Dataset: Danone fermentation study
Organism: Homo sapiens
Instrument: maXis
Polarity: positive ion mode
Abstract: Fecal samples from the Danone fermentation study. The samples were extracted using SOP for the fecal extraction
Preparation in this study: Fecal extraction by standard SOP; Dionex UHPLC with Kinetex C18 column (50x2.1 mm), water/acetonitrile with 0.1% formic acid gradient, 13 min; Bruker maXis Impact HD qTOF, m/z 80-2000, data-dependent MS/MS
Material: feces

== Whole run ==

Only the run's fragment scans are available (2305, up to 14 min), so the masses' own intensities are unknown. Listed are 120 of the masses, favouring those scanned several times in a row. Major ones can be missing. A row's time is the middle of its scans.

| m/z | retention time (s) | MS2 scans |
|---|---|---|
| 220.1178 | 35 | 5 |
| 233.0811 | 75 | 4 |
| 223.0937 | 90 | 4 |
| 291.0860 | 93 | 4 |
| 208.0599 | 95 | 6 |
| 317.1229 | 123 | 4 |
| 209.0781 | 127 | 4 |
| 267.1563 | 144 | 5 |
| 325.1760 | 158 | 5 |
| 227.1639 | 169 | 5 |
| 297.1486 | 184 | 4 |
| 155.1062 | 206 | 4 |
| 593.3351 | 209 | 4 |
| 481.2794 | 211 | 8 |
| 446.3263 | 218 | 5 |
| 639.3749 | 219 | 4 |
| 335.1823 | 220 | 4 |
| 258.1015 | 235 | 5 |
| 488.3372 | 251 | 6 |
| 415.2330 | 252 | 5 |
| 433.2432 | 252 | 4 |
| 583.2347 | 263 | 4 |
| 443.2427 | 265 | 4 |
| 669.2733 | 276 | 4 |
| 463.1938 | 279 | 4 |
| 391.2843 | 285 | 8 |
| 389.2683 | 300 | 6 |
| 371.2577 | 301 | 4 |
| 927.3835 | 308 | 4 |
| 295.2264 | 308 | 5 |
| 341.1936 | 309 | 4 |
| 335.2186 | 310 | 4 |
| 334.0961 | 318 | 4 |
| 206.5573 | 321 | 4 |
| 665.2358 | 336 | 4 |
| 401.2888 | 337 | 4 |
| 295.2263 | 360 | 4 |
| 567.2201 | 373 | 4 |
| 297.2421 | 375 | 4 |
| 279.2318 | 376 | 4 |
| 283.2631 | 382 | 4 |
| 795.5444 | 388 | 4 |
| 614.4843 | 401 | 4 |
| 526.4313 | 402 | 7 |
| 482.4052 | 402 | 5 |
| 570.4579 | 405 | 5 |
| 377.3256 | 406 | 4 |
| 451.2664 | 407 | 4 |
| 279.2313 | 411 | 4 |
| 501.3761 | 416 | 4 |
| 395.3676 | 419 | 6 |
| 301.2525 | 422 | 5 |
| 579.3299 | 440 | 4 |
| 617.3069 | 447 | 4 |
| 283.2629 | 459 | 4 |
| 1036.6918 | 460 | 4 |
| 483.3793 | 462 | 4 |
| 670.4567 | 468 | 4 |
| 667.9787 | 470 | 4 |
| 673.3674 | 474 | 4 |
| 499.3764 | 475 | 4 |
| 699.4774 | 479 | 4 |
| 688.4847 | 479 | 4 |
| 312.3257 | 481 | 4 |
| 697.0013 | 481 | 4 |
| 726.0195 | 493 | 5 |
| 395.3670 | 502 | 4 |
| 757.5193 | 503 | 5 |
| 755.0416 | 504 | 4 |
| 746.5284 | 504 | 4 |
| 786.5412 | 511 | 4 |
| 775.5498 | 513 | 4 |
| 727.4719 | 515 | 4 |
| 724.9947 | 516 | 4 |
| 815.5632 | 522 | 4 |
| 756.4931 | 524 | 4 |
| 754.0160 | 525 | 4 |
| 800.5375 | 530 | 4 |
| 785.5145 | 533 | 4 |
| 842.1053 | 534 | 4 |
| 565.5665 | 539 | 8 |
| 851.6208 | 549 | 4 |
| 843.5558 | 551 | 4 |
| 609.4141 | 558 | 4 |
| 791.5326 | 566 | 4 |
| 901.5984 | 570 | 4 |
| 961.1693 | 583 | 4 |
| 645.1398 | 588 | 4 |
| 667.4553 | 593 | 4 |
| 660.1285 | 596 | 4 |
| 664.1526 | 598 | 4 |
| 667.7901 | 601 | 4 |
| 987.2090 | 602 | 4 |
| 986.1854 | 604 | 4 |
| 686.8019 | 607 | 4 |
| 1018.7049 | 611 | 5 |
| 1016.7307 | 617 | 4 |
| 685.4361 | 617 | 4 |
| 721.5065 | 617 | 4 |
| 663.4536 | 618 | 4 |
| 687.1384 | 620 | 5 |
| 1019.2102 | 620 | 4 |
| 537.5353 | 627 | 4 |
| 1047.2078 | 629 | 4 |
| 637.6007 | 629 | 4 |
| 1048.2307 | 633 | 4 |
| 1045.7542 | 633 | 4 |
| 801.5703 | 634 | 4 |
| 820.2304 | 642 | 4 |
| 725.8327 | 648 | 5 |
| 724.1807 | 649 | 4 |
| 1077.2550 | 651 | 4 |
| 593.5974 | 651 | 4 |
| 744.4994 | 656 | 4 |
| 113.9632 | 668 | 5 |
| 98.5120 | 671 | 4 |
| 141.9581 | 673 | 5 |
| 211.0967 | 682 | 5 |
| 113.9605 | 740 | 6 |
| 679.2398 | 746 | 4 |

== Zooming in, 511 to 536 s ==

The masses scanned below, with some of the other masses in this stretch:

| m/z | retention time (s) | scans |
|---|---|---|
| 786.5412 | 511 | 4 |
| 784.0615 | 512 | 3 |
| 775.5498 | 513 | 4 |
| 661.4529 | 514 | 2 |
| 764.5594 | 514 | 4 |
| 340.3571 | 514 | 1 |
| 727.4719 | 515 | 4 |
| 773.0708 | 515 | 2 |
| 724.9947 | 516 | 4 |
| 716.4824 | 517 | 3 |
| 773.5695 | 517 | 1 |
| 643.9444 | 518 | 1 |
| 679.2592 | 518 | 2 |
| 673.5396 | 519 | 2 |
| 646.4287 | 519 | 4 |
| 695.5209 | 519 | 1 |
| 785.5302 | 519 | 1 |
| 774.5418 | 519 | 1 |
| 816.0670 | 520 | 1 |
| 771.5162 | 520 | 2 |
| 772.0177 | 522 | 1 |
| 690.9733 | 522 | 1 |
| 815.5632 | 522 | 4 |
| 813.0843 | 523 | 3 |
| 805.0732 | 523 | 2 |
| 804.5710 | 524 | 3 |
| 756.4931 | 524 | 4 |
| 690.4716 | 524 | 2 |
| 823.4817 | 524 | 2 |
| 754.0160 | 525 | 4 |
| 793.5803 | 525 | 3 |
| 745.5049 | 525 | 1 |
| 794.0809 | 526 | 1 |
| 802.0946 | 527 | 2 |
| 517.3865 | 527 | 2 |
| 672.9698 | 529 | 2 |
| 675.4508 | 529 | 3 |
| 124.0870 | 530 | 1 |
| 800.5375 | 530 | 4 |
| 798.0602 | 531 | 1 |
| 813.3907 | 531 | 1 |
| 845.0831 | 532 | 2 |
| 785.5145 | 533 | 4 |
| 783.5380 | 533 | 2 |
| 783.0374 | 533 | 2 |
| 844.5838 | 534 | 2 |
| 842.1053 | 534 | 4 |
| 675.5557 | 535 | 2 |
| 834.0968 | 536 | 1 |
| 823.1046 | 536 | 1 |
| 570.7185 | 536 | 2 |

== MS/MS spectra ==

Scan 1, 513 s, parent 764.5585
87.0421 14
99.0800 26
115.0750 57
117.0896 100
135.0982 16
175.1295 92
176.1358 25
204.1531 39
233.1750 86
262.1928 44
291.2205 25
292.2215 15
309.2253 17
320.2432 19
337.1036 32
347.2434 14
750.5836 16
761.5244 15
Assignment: Ion formula probably C44H79NO7P+. A better scan would help confirm this.

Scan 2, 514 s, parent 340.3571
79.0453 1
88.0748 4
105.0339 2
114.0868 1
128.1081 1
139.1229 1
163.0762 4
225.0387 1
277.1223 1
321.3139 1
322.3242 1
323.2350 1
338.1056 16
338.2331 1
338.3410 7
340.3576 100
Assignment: Ion formula probably C22H46NO+.

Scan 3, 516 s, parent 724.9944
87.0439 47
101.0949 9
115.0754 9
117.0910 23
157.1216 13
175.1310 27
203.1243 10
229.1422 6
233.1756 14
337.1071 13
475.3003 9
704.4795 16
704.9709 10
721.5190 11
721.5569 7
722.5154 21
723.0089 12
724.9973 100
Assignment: Small ions: 117.0910 C6H13O2+, 115.0754 C6H11O2+, 87.0439 C4H7O2+. No confident formula. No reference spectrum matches.

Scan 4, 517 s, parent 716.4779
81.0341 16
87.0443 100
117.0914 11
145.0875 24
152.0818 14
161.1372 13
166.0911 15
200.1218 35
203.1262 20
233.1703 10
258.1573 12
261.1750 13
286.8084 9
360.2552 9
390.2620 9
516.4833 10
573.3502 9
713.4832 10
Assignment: Small ions: 117.0914 C6H13O2+, 87.0443 C4H7O2+, 81.0341 C5H5O+. No confident formula. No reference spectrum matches.

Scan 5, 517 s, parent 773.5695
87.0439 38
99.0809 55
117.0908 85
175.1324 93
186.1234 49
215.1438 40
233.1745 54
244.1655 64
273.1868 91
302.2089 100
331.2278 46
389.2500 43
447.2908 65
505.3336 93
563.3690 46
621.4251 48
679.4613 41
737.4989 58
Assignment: Small ions: 117.0908 C6H13O2+, 99.0809 C6H11O+, 87.0439 C4H7O2+. No confident formula. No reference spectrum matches.

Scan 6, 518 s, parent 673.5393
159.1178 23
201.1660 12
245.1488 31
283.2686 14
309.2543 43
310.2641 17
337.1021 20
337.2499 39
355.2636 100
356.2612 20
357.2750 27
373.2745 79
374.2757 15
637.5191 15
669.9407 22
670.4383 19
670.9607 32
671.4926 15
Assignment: Ion formula C42H73O6+; adduct and structure open. A better scan would help confirm this.

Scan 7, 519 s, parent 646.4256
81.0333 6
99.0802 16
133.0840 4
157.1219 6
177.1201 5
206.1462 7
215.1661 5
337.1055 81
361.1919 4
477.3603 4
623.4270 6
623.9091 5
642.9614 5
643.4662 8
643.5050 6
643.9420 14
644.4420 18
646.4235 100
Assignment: Small ions: 99.0802 C6H11O+, 81.0333 C5H5O+. No confident formula. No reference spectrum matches.

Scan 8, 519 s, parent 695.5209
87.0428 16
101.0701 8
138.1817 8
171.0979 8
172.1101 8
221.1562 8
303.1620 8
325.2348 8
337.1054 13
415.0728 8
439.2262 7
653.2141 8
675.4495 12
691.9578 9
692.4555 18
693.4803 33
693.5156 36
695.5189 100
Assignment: Ion formula C42H72NaO6+; adduct and structure open. Another ion of the same compound would help confirm this.

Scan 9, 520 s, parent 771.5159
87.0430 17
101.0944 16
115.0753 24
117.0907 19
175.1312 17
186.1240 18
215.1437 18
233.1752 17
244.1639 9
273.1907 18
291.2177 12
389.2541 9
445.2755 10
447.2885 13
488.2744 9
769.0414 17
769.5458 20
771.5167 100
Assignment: Small ions: 117.0907 C6H13O2+, 115.0753 C6H11O2+. No confident formula. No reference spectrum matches.

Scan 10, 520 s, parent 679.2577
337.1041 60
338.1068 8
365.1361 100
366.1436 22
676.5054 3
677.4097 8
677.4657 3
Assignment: Ranked ion formulas (unconfirmed): C31H44NaO15+, score 0.12. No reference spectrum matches.

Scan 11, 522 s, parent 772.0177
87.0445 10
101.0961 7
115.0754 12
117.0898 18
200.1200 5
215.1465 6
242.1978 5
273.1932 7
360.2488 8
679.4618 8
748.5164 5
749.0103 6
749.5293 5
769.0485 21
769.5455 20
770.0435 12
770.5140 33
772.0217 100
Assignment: Small ions: 115.0754 C6H11O2+, 101.0961 C6H13O+, 87.0445 C4H7O2+. No confident formula. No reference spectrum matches.

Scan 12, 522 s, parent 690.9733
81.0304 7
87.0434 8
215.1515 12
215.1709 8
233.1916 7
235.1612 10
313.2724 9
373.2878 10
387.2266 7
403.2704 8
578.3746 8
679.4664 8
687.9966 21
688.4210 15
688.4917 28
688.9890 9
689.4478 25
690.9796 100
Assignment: Small ions: 87.0434 C4H7O2+. No confident formula. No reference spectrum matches.

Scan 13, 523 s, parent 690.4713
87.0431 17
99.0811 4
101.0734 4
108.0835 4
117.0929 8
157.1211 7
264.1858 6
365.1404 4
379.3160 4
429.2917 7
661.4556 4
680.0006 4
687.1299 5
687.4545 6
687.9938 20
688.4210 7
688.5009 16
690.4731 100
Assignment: Small ions: 99.0811 C6H11O+. No confident formula. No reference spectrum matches.

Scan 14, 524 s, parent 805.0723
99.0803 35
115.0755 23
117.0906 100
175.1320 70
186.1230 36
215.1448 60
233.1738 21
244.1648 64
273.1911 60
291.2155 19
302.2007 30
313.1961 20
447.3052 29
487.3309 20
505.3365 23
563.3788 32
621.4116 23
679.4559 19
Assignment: Small ions: 115.0755 C6H11O2+, 99.0803 C6H11O+. No confident formula. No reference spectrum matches.

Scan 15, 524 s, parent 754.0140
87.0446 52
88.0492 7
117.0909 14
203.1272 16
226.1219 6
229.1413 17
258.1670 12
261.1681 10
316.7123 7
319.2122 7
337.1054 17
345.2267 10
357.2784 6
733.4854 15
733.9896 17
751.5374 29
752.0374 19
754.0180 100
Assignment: Small ions: 117.0909 C6H13O2+, 87.0446 C4H7O2+. No confident formula. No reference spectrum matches.

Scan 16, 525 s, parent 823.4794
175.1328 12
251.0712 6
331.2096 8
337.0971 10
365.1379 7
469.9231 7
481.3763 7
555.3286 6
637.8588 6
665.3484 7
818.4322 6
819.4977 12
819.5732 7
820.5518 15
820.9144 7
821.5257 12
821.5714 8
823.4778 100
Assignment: Ion formula probably C42H72NaO14+. A better scan would help confirm this.

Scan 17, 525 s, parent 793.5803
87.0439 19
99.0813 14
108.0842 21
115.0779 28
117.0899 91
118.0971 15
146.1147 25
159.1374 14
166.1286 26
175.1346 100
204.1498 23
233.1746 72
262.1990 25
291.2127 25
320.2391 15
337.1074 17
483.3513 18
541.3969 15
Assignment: Small ions: 118.0971 C4H12N3O+, 87.0439 C4H7O2+. No confident formula. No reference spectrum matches.

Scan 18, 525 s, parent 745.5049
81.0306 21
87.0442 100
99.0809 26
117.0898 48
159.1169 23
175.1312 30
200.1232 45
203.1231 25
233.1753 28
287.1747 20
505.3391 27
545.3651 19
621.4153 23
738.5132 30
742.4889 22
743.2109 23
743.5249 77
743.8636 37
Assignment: Small ions: 159.1169 C12H15+, 99.0809 C6H11O+, 87.0442 C4H7O2+. No confident formula. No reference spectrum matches.

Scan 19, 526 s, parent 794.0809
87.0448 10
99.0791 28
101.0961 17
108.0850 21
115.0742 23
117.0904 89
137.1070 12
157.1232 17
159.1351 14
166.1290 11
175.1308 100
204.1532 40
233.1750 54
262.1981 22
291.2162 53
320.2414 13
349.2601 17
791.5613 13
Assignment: Small ions: 137.1070 C8H13N2+, 101.0961 C6H13O+. No confident formula. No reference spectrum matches.

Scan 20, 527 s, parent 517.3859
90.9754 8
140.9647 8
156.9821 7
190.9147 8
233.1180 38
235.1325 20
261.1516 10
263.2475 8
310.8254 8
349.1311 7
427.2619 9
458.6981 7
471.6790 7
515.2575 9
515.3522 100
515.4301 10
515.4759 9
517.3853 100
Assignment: Ion formula C30H54NaO5+; adduct and structure open. A better scan would help confirm this.

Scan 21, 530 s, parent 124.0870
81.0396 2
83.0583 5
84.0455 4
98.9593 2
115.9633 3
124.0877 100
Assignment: Ion formula C6H10N3+; adduct and structure open. A better scan would help confirm this.

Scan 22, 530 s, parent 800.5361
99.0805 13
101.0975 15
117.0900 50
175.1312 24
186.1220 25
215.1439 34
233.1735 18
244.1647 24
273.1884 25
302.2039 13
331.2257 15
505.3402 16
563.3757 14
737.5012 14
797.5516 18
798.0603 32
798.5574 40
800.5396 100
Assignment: Small ions: 99.0805 C6H11O+. No confident formula. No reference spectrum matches.

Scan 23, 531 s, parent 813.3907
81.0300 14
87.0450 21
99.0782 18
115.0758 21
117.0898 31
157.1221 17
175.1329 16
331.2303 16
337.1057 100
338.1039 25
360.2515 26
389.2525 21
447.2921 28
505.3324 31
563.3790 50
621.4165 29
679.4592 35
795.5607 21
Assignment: Small ions: 157.1221 C9H17O2+, 115.0758 C6H11O2+. No confident formula. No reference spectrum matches.

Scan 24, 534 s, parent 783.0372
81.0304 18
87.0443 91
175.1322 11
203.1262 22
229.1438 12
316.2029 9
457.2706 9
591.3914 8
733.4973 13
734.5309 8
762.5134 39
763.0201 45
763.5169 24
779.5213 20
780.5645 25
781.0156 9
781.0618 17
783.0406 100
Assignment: Small ions: 87.0443 C4H7O2+. No confident formula. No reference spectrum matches.

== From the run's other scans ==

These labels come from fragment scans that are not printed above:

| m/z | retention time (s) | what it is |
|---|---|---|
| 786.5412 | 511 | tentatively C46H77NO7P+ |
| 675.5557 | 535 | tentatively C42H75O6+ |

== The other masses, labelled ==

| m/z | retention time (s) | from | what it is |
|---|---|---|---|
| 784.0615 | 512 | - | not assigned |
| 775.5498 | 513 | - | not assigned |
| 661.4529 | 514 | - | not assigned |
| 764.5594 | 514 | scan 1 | tentatively C44H79NO7P+ |
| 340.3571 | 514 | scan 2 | tentatively C22H46NO+ |
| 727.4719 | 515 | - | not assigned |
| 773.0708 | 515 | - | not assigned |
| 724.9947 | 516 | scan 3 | not assigned |
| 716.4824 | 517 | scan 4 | not assigned |
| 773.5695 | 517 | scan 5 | not assigned |
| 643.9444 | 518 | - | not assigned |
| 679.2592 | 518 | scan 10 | not assigned |
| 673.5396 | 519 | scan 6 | probably C42H73O6+ |
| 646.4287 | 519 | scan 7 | not assigned |
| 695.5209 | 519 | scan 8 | probably C42H72NaO6+ |
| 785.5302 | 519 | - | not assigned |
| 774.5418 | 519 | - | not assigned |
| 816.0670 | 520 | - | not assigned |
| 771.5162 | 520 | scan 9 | not assigned |
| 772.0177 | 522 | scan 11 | not assigned |
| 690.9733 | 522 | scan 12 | not assigned |
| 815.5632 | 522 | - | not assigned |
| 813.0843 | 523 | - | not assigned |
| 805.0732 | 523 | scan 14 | not assigned |
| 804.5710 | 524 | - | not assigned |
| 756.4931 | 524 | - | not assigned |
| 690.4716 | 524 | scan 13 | not assigned |
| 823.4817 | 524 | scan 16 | tentatively C42H72NaO14+ |
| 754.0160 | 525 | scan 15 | not assigned |
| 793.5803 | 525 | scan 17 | not assigned |
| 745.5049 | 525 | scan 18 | not assigned |
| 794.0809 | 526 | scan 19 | not assigned |
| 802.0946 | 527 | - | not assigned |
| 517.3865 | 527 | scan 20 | probably C30H54NaO5+ |
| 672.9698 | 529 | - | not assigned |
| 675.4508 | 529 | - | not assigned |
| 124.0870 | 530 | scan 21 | probably C6H10N3+ |
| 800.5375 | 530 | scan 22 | not assigned |
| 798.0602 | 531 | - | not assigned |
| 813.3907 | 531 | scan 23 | not assigned |
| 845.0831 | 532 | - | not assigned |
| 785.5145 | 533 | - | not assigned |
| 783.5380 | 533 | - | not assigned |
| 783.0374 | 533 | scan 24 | not assigned |
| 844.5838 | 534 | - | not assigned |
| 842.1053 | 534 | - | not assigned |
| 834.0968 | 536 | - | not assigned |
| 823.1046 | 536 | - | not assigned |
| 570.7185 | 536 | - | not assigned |